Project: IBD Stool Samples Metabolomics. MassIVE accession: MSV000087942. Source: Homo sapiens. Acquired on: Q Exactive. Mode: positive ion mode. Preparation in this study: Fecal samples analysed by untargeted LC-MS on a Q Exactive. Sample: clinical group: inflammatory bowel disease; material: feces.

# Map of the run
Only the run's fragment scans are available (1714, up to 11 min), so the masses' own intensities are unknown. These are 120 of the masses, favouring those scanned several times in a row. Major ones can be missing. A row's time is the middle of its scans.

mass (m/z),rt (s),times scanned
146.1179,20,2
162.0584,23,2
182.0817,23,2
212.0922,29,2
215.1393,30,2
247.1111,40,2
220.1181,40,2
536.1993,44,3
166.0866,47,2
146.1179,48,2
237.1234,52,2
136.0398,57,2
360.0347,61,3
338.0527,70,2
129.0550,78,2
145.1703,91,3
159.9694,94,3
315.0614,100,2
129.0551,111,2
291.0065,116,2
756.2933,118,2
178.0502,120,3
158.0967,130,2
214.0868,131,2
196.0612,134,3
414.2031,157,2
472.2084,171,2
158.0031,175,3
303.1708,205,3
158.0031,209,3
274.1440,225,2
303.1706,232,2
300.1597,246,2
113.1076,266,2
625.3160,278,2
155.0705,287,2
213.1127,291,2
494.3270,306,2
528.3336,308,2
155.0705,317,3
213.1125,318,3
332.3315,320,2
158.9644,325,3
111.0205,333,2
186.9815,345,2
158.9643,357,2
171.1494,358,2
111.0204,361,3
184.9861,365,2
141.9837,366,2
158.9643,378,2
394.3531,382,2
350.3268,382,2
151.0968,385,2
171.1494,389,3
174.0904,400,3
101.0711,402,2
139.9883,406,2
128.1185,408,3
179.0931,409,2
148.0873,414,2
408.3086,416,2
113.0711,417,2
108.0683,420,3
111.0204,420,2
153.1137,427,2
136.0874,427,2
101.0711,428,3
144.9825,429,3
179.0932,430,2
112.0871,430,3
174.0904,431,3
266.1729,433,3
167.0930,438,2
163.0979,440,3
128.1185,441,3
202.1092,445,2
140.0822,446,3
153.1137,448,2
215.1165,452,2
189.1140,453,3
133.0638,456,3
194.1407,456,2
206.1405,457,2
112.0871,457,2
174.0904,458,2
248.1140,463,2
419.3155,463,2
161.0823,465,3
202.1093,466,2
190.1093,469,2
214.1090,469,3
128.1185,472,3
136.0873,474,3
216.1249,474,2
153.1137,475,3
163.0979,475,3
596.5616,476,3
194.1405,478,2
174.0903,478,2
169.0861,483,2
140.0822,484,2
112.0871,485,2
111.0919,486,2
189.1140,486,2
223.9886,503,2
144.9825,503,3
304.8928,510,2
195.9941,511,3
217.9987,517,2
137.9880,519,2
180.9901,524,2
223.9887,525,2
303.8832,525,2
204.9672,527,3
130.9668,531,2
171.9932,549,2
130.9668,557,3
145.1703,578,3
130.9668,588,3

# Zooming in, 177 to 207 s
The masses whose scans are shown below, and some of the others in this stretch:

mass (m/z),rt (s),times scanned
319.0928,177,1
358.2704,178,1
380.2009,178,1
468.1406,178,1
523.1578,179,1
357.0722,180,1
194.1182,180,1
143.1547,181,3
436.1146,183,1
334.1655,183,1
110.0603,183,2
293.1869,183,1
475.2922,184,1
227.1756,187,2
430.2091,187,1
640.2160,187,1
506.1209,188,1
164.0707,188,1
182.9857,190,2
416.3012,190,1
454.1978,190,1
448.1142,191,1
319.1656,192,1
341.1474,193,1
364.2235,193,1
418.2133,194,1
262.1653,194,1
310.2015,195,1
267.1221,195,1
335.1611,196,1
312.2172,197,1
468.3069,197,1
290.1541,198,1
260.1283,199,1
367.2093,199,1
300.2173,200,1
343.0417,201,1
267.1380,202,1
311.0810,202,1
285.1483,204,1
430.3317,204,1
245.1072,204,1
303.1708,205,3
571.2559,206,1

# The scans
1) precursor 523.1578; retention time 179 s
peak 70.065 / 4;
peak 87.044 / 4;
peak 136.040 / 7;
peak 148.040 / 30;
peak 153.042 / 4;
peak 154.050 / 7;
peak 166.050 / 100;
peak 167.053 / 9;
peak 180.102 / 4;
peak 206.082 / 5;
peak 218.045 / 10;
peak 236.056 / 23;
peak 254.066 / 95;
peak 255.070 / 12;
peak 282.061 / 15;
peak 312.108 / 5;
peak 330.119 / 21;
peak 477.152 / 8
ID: Low-mass fragments fit 154.050 C7H8NO3+. No formula scored well. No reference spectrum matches.

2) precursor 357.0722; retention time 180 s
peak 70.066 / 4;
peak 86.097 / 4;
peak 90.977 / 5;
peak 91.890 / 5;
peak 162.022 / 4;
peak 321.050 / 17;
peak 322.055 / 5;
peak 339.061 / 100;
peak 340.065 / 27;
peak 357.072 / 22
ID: Losses from the precursor: H2O to 339.061, 2 H2O to 321.050. Candidate ion formulas, none certain: C17H13N2O7+, score 0.85. The first would be C17H12N2O7 as [M+H]+. Under C17H13N2O7+: fragment formulas: 339.061 C17H11N2O6+, 321.050 C17H9N2O5+. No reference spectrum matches.

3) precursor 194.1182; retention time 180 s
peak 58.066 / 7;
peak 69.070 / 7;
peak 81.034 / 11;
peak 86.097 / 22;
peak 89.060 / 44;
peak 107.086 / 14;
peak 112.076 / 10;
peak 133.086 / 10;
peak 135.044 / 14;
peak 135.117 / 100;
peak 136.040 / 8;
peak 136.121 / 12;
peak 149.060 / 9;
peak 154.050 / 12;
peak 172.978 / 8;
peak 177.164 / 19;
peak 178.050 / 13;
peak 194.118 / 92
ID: Tentative composition C11H16NO2+.
Peak assignments: 58.066 C3H8N+ (loss of C8H8O2); 69.070 C5H9+ (loss of C6H7NO2); 81.034 C5H5O+ (loss of C6H11NO); 86.097 C5H12N+ (loss of C6H4O2); 107.086 C8H11+ (loss of C3H5NO2); 112.076 C6H10NO+ (loss of C5H6O); 135.044 C8H7O2+ (loss of C3H9N); 135.117 C10H15+ (loss of CHNO2); 136.040 C7H6NO2+ (loss of C4H10); 149.060 C9H9O2+ (loss of C2H7N); 194.118 precursor

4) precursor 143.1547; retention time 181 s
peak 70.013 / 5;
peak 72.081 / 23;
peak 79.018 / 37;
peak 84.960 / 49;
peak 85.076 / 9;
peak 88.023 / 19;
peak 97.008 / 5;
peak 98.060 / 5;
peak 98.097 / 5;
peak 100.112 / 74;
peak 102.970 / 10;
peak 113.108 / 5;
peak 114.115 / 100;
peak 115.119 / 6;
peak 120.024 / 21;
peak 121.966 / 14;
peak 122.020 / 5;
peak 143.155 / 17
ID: Ion C8H19N2+, likely [M+H]+ of C8H18N2; structure open.
Peak assignments: 72.081 C4H10N+ (loss of C4H9N); 85.076 C4H9N2+ (loss of C4H10); 98.097 C6H12N+ (loss of C2H7N); 100.112 C6H14N+ (loss of C2H5N); 113.108 C6H13N2+ (loss of C2H6); 143.155 precursor

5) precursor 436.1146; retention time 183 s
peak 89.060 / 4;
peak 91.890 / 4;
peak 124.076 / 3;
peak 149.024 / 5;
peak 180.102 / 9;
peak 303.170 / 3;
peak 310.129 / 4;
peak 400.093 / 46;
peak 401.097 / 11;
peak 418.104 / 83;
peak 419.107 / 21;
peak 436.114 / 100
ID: Losses from the precursor: H2O to 418.104, 2 H2O to 400.093. Candidate ion formulas, none certain: C22H18N3O7+, score 0.75. The first would be C22H17N3O7 as [M+H]+. Under C22H18N3O7+: fragment formulas: 418.104 C22H16N3O6+, 400.093 C22H14N3O5+, 149.024 C8H5O3+, 89.060 C4H9O2+. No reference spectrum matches.

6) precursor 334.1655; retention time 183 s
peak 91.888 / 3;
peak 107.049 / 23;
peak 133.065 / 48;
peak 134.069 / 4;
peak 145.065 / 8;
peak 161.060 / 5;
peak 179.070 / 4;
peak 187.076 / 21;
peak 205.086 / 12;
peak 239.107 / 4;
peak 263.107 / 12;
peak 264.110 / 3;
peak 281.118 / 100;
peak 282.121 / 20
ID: Ion C18H24NO5+, likely [M+NH4]+ of C18H20O5; structure open.
Peak assignments: 107.049 C7H7O+; 133.065 C9H9O+; 145.065 C10H9O+ (loss of C8H15NO4); 161.060 C10H9O2+ (loss of C8H15NO3); 187.076 C12H11O2+ (loss of C6H13NO3); 205.086 C12H13O3+ (loss of C6H11NO2); 239.107 C16H15O2+; 263.107 C18H15O2+; 281.118 C18H17O3+ (loss of 2 H2O + NH3)

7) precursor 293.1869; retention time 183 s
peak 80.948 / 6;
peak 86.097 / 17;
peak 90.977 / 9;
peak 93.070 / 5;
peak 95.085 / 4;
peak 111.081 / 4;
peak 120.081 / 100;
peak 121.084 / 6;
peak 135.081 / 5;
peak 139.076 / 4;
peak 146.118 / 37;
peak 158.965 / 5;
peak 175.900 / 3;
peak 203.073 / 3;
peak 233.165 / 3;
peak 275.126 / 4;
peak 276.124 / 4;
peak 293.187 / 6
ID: Ion C16H25N2O3+, likely [M+H]+ of C16H24N2O3; structure open.
Ranked candidates for C16H24N2O3 [M+H]+: COC(=O)C(CC(C)C)NC(=O)C(N)Cc1ccccc1 (0.46); COC(=O)C(Cc1ccccc1)NC(=O)C(N)CC(C)C (0.07); CCC(C)C(NC(=O)C(N)Cc1ccccc1)C(=O)OC (in silico) (0.03); something else (0.44)
Peak assignments: 86.097 C5H12N+; 93.070 C7H9+; 120.081 C8H10N+ (loss of C8H15NO3); 135.081 C9H11O+ (loss of C7H14N2O2); 139.076 C8H11O2+ (loss of C8H14N2O); 146.118 C7H16NO2+ (loss of C9H9NO); 293.187 precursor

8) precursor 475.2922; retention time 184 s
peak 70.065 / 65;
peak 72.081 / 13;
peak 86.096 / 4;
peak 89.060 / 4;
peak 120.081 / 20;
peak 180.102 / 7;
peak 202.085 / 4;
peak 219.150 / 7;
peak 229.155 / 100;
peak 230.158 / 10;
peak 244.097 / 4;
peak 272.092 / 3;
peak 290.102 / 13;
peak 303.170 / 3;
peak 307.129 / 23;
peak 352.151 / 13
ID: Ion C25H39N4O5+, likely [M+H]+ of C25H38N4O5; structure open. Likely class: Polypeptides.
Ranked candidates for C25H38N4O5 [M+H]+: CCC(C)C(NC(=O)C1CCCN1C(=O)C(Cc1ccccc1)NC(=O)C(N)C(C)C)C(=O)O (in silico) (0.08); CC(C)CC(NC(=O)C1CCCN1C(=O)C(Cc1ccccc1)NC(=O)C(N)C(C)C)C(=O)O (in silico) (0.07); something else (0.85)
Peak assignments: 70.065 C4H8N+; 72.081 C4H10N+; 86.096 C5H12N+; 120.081 C8H10N+; 180.102 C10H14NO2+; 219.150 C13H19N2O+; 229.155 C11H21N2O3+; 290.102 C15H16NO5+ (loss of C10H23N3); 307.129 C15H19N2O5+ (loss of C10H20N2)

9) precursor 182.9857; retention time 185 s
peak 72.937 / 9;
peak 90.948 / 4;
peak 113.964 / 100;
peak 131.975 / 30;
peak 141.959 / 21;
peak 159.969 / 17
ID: Reads as inorganic or metal-containing ion.

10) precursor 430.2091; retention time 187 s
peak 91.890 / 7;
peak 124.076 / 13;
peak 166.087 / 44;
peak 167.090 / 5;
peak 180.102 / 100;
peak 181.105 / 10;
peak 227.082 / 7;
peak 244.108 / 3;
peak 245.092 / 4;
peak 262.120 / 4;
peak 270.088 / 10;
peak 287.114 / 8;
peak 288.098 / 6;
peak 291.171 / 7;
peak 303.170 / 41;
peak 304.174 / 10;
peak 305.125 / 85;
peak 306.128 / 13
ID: Low-mass fragments fit 124.076 C7H10NO+. No formula scored well. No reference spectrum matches.

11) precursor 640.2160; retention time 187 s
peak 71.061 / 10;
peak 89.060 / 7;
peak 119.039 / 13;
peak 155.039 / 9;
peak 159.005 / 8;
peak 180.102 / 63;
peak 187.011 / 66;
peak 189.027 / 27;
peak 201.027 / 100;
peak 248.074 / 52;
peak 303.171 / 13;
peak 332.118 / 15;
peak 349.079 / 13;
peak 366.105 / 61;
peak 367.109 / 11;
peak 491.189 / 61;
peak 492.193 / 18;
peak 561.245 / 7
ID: Low-mass fragments fit 89.060 C4H9O2+, 71.061 C3H7N2+. No formula scored well. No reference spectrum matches.

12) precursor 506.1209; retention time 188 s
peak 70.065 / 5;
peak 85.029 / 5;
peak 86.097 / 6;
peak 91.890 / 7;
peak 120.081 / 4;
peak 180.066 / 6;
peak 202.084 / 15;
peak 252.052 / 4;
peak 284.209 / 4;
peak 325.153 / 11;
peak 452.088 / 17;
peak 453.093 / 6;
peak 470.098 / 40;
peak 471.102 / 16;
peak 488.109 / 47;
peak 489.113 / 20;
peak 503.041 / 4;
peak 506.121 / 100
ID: Low-mass fragments fit 120.081 C8H10N+, 86.097 C5H12N+, 85.029 C4H5O2+, 70.065 C4H8N+. No formula scored well. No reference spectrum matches.

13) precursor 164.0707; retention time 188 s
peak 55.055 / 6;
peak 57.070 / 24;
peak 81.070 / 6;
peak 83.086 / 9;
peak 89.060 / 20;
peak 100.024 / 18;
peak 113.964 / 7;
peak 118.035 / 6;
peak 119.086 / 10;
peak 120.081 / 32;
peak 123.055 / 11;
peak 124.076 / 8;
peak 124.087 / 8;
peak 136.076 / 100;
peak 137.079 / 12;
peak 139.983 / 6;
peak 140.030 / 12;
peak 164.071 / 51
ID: Ion formula C9H10NO2+; adduct and structure open.
Peak assignments: 55.055 C4H7+ (loss of C5H3NO2); 81.070 C6H9+ (loss of C3HNO2); 120.081 C8H10N+ (loss of CO2); 136.076 C8H10NO+ (loss of CO); 164.071 precursor

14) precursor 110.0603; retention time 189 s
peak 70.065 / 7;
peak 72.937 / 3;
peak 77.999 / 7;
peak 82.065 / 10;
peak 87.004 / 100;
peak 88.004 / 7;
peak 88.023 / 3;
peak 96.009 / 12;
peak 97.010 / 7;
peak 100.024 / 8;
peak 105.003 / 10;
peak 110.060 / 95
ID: Tentative composition C6H8NO+. May be an in-source fragment. Much of the strong signal is not assigned to this ion.

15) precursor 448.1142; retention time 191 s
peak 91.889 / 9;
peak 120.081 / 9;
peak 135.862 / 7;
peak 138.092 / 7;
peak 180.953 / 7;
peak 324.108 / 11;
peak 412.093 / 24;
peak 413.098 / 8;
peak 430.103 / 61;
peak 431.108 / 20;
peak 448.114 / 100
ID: Losses from the precursor: H2O to 430.103, 2 H2O to 412.093. Low-mass fragments fit 138.092 C8H12NO+, 120.081 C8H10N+. Commonly read as 120.081 (phenylalanine immonium), though other structures fit. No formula scored well. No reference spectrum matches.

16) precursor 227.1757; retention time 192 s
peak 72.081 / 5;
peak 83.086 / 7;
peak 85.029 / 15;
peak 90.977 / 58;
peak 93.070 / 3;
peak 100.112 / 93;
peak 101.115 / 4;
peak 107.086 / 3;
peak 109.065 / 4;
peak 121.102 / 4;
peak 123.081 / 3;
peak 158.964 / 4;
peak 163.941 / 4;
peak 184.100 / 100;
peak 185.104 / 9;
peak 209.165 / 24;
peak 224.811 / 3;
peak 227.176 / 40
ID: Tentative composition C12H23N2O2+.

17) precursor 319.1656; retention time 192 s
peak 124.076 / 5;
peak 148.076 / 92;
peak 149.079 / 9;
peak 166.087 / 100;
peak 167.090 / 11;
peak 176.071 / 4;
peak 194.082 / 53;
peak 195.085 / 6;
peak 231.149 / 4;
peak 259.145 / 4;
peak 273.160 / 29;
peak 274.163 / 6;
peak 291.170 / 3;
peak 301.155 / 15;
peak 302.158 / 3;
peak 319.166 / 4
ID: Ion formula C17H23N2O4+; adduct and structure open.
Peak assignments: 124.076 C7H10NO+ (loss of C10H13NO3); 148.076 C9H10NO+ (loss of C8H13NO3); 166.087 C9H12NO2+ (loss of C8H11NO2); 194.082 C10H12NO3+ (loss of C7H11NO); 231.149 C14H19N2O+ (loss of C3H4O3); 273.160 C16H21N2O2+ (loss of CH2O2); 301.155 C17H21N2O3+ (loss of H2O); 319.166 precursor

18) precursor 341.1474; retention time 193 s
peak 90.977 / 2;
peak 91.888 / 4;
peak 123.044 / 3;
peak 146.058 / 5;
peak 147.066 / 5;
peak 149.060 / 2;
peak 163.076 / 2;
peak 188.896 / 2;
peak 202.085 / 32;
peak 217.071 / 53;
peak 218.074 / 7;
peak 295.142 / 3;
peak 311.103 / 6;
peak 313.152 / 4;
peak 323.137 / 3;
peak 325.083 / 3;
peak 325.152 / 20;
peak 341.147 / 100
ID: Tentative composition C17H22N2NaO4+. This scan alone may not settle the call.
Peak assignments: 123.044 C7H7O2+; 146.058 C7H9NNaO+ (loss of C10H13NO3); 147.066 C6H11O4+ (loss of C11H11N2Na); 149.060 C9H9O2+ (loss of C8H13N2NaO2); 163.076 C10H11O2+ (loss of C7H11N2NaO2); 202.085 C10H13NNaO2+ (loss of C7H9NO2); 217.071 C10H12NNaO3+•; 295.142 C16H20N2NaO2+ (loss of CH2O2); 313.152 C16H22N2NaO3+ (loss of CO); 323.137 C17H20N2NaO3+ (loss of H2O); 341.147 precursor

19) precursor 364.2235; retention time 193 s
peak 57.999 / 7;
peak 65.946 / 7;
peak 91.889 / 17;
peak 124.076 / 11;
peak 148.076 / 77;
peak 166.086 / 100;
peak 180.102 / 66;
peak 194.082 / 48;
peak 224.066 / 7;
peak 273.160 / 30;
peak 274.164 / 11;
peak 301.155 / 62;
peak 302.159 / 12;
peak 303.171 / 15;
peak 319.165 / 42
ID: Tentative composition C19H30N3O4+. Another ion of the same compound would help confirm this.
Peak assignments: 124.076 C7H10NO+; 148.076 C9H10NO+; 166.086 C9H12NO2+ (loss of C10H18N2O2); 180.102 C10H14NO2+ (loss of C9H16N2O2); 194.082 C10H12NO3+ (loss of C9H18N2O); 224.066 C9H10N3O4+ (loss of C10H20); 273.160 C16H21N2O2+ (loss of C3H9NO2); 301.155 C17H21N2O3+; 303.171 C17H23N2O3+ (loss of C2H7NO); 319.165 C17H23N2O4+ (loss of C2H7N)

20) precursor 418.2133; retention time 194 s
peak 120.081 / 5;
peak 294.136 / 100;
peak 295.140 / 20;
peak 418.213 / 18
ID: Tentative composition C20H33N3NaO3S+. Another ion of the same compound would help confirm this.

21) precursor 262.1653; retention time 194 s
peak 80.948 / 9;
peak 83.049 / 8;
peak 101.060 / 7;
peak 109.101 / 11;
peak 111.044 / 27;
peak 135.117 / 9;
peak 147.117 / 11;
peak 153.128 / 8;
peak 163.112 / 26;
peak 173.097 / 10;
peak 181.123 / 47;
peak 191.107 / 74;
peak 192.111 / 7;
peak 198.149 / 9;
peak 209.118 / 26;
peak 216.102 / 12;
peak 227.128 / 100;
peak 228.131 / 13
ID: Ion formula C12H24NO5+; adduct and structure open.
Peak assignments: 83.049 C5H7O+ (loss of C7H17NO4); 101.060 C5H9O2+ (loss of C7H15NO3); 109.101 C8H13+ (loss of C4H11NO5); 111.044 C6H7O2+; 135.117 C10H15+; 147.117 C11H15+; 153.128 C10H17O+ (loss of C2H7NO4); 163.112 C11H15O+; 173.097 C12H13O+; 181.123 C11H17O2+; 191.107 C12H15O2+; 198.149 C11H20NO2+ (loss of CH2O2 + H2O); 209.118 C12H17O3+ (loss of 2 H2O + NH3); 227.128 C12H19O4+ (loss of H2O + NH3)

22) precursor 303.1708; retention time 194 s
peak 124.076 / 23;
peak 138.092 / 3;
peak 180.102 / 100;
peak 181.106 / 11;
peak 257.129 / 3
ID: Tentative composition C17H23N2O3+.
Peak assignments: 124.076 C7H10NO+ (loss of C10H13NO2); 180.102 C10H14NO2+ (loss of C7H9NO)

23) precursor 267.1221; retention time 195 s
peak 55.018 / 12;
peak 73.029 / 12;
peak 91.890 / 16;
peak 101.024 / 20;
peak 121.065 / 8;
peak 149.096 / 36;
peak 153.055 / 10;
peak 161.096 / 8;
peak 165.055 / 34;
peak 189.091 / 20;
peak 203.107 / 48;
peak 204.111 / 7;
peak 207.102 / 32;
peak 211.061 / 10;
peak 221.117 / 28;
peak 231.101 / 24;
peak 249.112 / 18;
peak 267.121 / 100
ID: Losses from the precursor: 2 H2O to 231.101, CH2O2 to 221.117, C2H4O2 to 207.102, CH2O2 + H2O to 203.107. Candidate ion formulas, none certain: C14H19O5+, score 0.88. Under C14H19O5+: assigned product ions: 249.112 C14H17O4+, 231.101 C14H15O3+, 221.117 C13H17O3+, 211.061 C10H11O5+, 207.102 C12H15O3+, 203.107 C13H15O2+, 189.091 C12H13O2+, 165.055 C9H9O3+, 161.096 C11H13O+, 153.055 C8H9O3+, 149.096 C10H13O+, 121.065 C8H9O+, 101.024 C4H5O3+, 73.029 C3H5O2+, 55.018 C3H3O+. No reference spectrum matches.

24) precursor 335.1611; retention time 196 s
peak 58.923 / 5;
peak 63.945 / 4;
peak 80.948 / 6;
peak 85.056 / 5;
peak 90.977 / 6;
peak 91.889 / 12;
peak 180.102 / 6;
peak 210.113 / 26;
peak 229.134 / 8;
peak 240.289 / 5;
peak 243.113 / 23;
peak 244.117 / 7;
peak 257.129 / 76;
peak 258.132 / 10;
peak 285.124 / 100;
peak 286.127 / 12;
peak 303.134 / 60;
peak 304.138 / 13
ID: Ion C17H23N2O5+, likely [M+H]+ of C17H22N2O5; structure open.
Peak assignments: 180.102 C10H14NO2+ (loss of C7H9NO3); 210.113 C11H16NO3+ (loss of C6H7NO2); 229.134 C14H17N2O+ (loss of C3H6O4); 243.113 C14H15N2O2+ (loss of C3H8O3); 257.129 C15H17N2O2+ (loss of C2H6O3); 285.124 C16H17N2O3+; 303.134 C16H19N2O4+ (loss of CH4O)

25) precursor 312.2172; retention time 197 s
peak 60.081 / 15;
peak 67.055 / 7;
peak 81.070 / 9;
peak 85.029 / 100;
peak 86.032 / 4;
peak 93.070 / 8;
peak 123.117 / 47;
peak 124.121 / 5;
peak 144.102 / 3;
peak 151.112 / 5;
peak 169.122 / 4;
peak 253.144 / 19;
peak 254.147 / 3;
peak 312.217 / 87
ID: CAR 10:2, C17H29NO4, [M+H]+; acylcarnitine by its class-specific fragments. The chain is known only by its carbons and double bonds.
Peak assignments: 60.081 C3H10N+; 67.055 C5H7+; 81.070 C6H9+; 85.029 C4H5O2+; 93.070 C7H9+; 123.117 C9H15+ (loss of C8H15NO4); 151.112 C10H15O+ (loss of C7H15NO3); 169.122 C10H17O2+ (loss of C7H13NO2); 253.144 C14H21O4+ (loss of C3H9N); 312.217 precursor

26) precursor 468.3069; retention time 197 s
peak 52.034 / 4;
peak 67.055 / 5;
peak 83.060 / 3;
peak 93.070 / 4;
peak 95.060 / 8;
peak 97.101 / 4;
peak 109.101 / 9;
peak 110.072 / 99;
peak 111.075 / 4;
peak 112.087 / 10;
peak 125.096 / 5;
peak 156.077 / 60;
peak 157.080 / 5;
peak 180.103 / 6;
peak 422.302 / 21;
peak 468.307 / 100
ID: Ion C24H42N3O6+, likely [M+H]+ of C24H41N3O6; structure open.
Peak assignments: 67.055 C5H7+; 95.060 C5H7N2+; 97.101 C7H13+; 109.101 C8H13+; 110.072 C5H8N3+; 112.087 C5H10N3+; 125.096 C8H13O+; 156.077 C6H10N3O2+; 180.103 C10H14NO2+; 422.302 C23H40N3O4+ (loss of CH2O2); 468.307 precursor

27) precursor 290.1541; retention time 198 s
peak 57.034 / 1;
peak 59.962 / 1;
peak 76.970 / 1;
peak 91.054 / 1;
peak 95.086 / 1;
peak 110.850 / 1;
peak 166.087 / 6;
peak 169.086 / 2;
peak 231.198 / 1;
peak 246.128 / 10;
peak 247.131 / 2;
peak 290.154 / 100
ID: Low-mass fragments fit 95.086 C7H11+, 91.054 C7H7+, 57.034 C3H5O+. Candidate ion formulas, none certain: C12H24N3O3S+, score 0.11. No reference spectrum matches.

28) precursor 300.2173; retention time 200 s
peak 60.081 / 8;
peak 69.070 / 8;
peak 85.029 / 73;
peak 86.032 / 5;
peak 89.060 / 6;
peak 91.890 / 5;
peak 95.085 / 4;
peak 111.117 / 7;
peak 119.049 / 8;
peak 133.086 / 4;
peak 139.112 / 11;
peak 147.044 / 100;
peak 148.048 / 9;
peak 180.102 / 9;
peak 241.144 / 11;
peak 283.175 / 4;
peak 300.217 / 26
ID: CAR 9:1, C16H29NO4, [M+H]+; acylcarnitine by its class-specific fragments.
Peak assignments: 60.081 C3H10N+; 69.070 C5H9+; 85.029 C4H5O2+; 111.117 C8H15+ (loss of C8H15NO4); 119.049 C8H7O+; 139.112 C9H15O+ (loss of C7H15NO3); 147.044 C9H7O2+; 241.144 C13H21O4+ (loss of C3H9N); 300.217 precursor

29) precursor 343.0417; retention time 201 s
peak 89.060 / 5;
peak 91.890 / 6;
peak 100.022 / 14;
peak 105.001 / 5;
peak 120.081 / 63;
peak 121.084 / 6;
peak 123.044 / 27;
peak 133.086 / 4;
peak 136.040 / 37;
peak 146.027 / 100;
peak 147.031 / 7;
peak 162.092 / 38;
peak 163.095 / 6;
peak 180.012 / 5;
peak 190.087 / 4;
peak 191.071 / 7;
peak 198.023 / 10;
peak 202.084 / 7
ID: Candidate ion formulas, none certain: C13H15N2O5S2+, score 0.70. The first would be C13H14N2O5S2 as [M+H]+. Under C13H15N2O5S2+: peaks explained: 198.023 C8H8NO3S+, 191.071 C11H11O3+, 180.012 C8H6NO2S+, 162.092 C10H12NO+, 146.027 C5H8NO2S+, 136.040 C7H6NO2+, 123.044 C7H7O2+, 120.081 C8H10N+, 105.001 C3H5O2S+, 100.022 C4H6NS+, 89.060 C4H9O2+. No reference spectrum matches.

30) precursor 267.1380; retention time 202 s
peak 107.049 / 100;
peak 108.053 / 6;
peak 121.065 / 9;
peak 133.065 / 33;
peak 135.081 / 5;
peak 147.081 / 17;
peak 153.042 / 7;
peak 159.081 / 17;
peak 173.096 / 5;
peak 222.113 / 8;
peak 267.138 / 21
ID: Ion C18H19O2+, likely [M+H]+ of C18H18O2; structure open.
Ranked candidates for C18H18O2 [M+H]+: 4b,5,6,10b,11,12-hexahydrochrysene-2,8-diol, Oc1ccc2c(c1)CCC1c3ccc(O)cc3CCC21 (0.08); Oc1ccc2c(c1)CCC1(C2)Cc2ccc(O)cc2C1 (0.05); Oc1ccc2c(c1)CC1(CC2)Cc2ccc(O)cc2C1 (0.04); something else (0.83)
Peak assignments: 107.049 C7H7O+ (loss of C11H12O); 121.065 C8H9O+ (loss of C10H10O); 133.065 C9H9O+ (loss of C9H10O); 135.081 C9H11O+ (loss of C9H8O); 147.081 C10H11O+ (loss of C8H8O); 159.081 C11H11O+ (loss of C7H8O); 173.096 C12H13O+ (loss of C6H6O); 267.138 precursor

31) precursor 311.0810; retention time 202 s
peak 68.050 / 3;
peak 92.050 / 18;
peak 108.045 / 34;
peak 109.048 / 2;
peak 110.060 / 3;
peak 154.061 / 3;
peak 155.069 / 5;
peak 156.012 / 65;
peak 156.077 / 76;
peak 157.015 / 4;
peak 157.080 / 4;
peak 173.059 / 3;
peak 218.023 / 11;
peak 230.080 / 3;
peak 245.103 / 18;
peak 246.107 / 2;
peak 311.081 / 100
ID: C12H14N4O4S, seen as [M+H]+. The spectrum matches Sulfadimethoxine, COc1cc(NS(=O)(=O)c2ccc(N)cc2)nc(OC)n1 (MSI level 2). Could also be Sulfadoxine (COc1ncnc(NS(=O)(=O)c2ccc(N)cc2)c1OC).
Peak assignments: 92.050 C6H6N+; 108.045 C6H6NO+; 110.060 C6H8NO+; 154.061 C6H8N3O2+ (loss of C6H7NO2S); 156.012 C6H6NO2S+ (loss of C6H9N3O2); 156.077 C6H10N3O2+ (loss of C6H5NO2S); 218.023 C6H8N3O4S+ (loss of C6H7N); 245.103 C12H13N4O2+ (loss of H2O2S); 311.081 precursor

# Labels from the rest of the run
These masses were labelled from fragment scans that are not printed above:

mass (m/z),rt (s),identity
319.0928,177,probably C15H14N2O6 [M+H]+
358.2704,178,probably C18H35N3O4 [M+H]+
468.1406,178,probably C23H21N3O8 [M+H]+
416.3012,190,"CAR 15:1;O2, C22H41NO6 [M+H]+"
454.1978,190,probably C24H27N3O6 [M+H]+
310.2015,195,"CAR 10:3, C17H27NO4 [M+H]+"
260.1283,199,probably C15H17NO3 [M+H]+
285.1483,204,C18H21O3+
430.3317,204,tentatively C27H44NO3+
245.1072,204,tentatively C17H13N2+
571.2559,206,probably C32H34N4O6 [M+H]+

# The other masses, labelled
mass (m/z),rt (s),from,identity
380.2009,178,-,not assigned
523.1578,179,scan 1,not assigned
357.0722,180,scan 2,not assigned
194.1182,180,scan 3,tentatively C11H16NO2+
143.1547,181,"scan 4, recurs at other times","probably C8H18N2 [M+H]+ (perhaps background, or a peak's tail)"
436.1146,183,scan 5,not assigned
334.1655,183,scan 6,probably C18H20O5 [M+NH4]+
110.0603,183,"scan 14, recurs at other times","tentatively C6H8NO+ (the spectrum may be mixed) (perhaps background, or a peak's tail)"
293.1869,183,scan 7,probably C16H24N2O3 [M+H]+
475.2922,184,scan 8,probably C25H38N4O5 [M+H]+
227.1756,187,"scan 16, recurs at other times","tentatively C12H23N2O2+ (perhaps background, or a peak's tail)"
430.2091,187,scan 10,not assigned
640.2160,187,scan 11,not assigned
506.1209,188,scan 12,not assigned
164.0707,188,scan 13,C9H10NO2+
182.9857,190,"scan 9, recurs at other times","probably an inorganic or metal-containing ion (perhaps background, or a peak's tail)"
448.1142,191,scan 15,not assigned
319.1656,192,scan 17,C17H23N2O4+
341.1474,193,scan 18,tentatively C17H22N2NaO4+
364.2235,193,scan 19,tentatively C19H30N3O4+
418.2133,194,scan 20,tentatively C20H33N3NaO3S+
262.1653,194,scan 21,C12H24NO5+
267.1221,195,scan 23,not assigned
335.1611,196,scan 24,probably C17H22N2O5 [M+H]+
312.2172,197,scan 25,"CAR 10:2, C17H29NO4 [M+H]+"
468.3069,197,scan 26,probably C24H41N3O6 [M+H]+
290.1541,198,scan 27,not assigned
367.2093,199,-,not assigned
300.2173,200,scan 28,"CAR 9:1, C16H29NO4 [M+H]+"
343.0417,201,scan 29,not assigned
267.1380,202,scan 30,probably C18H18O2 [M+H]+
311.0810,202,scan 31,"putatively Sulfadimethoxine or an isomer, C12H14N4O4S [M+H]+, often an added standard"
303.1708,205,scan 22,tentatively C17H23N2O3+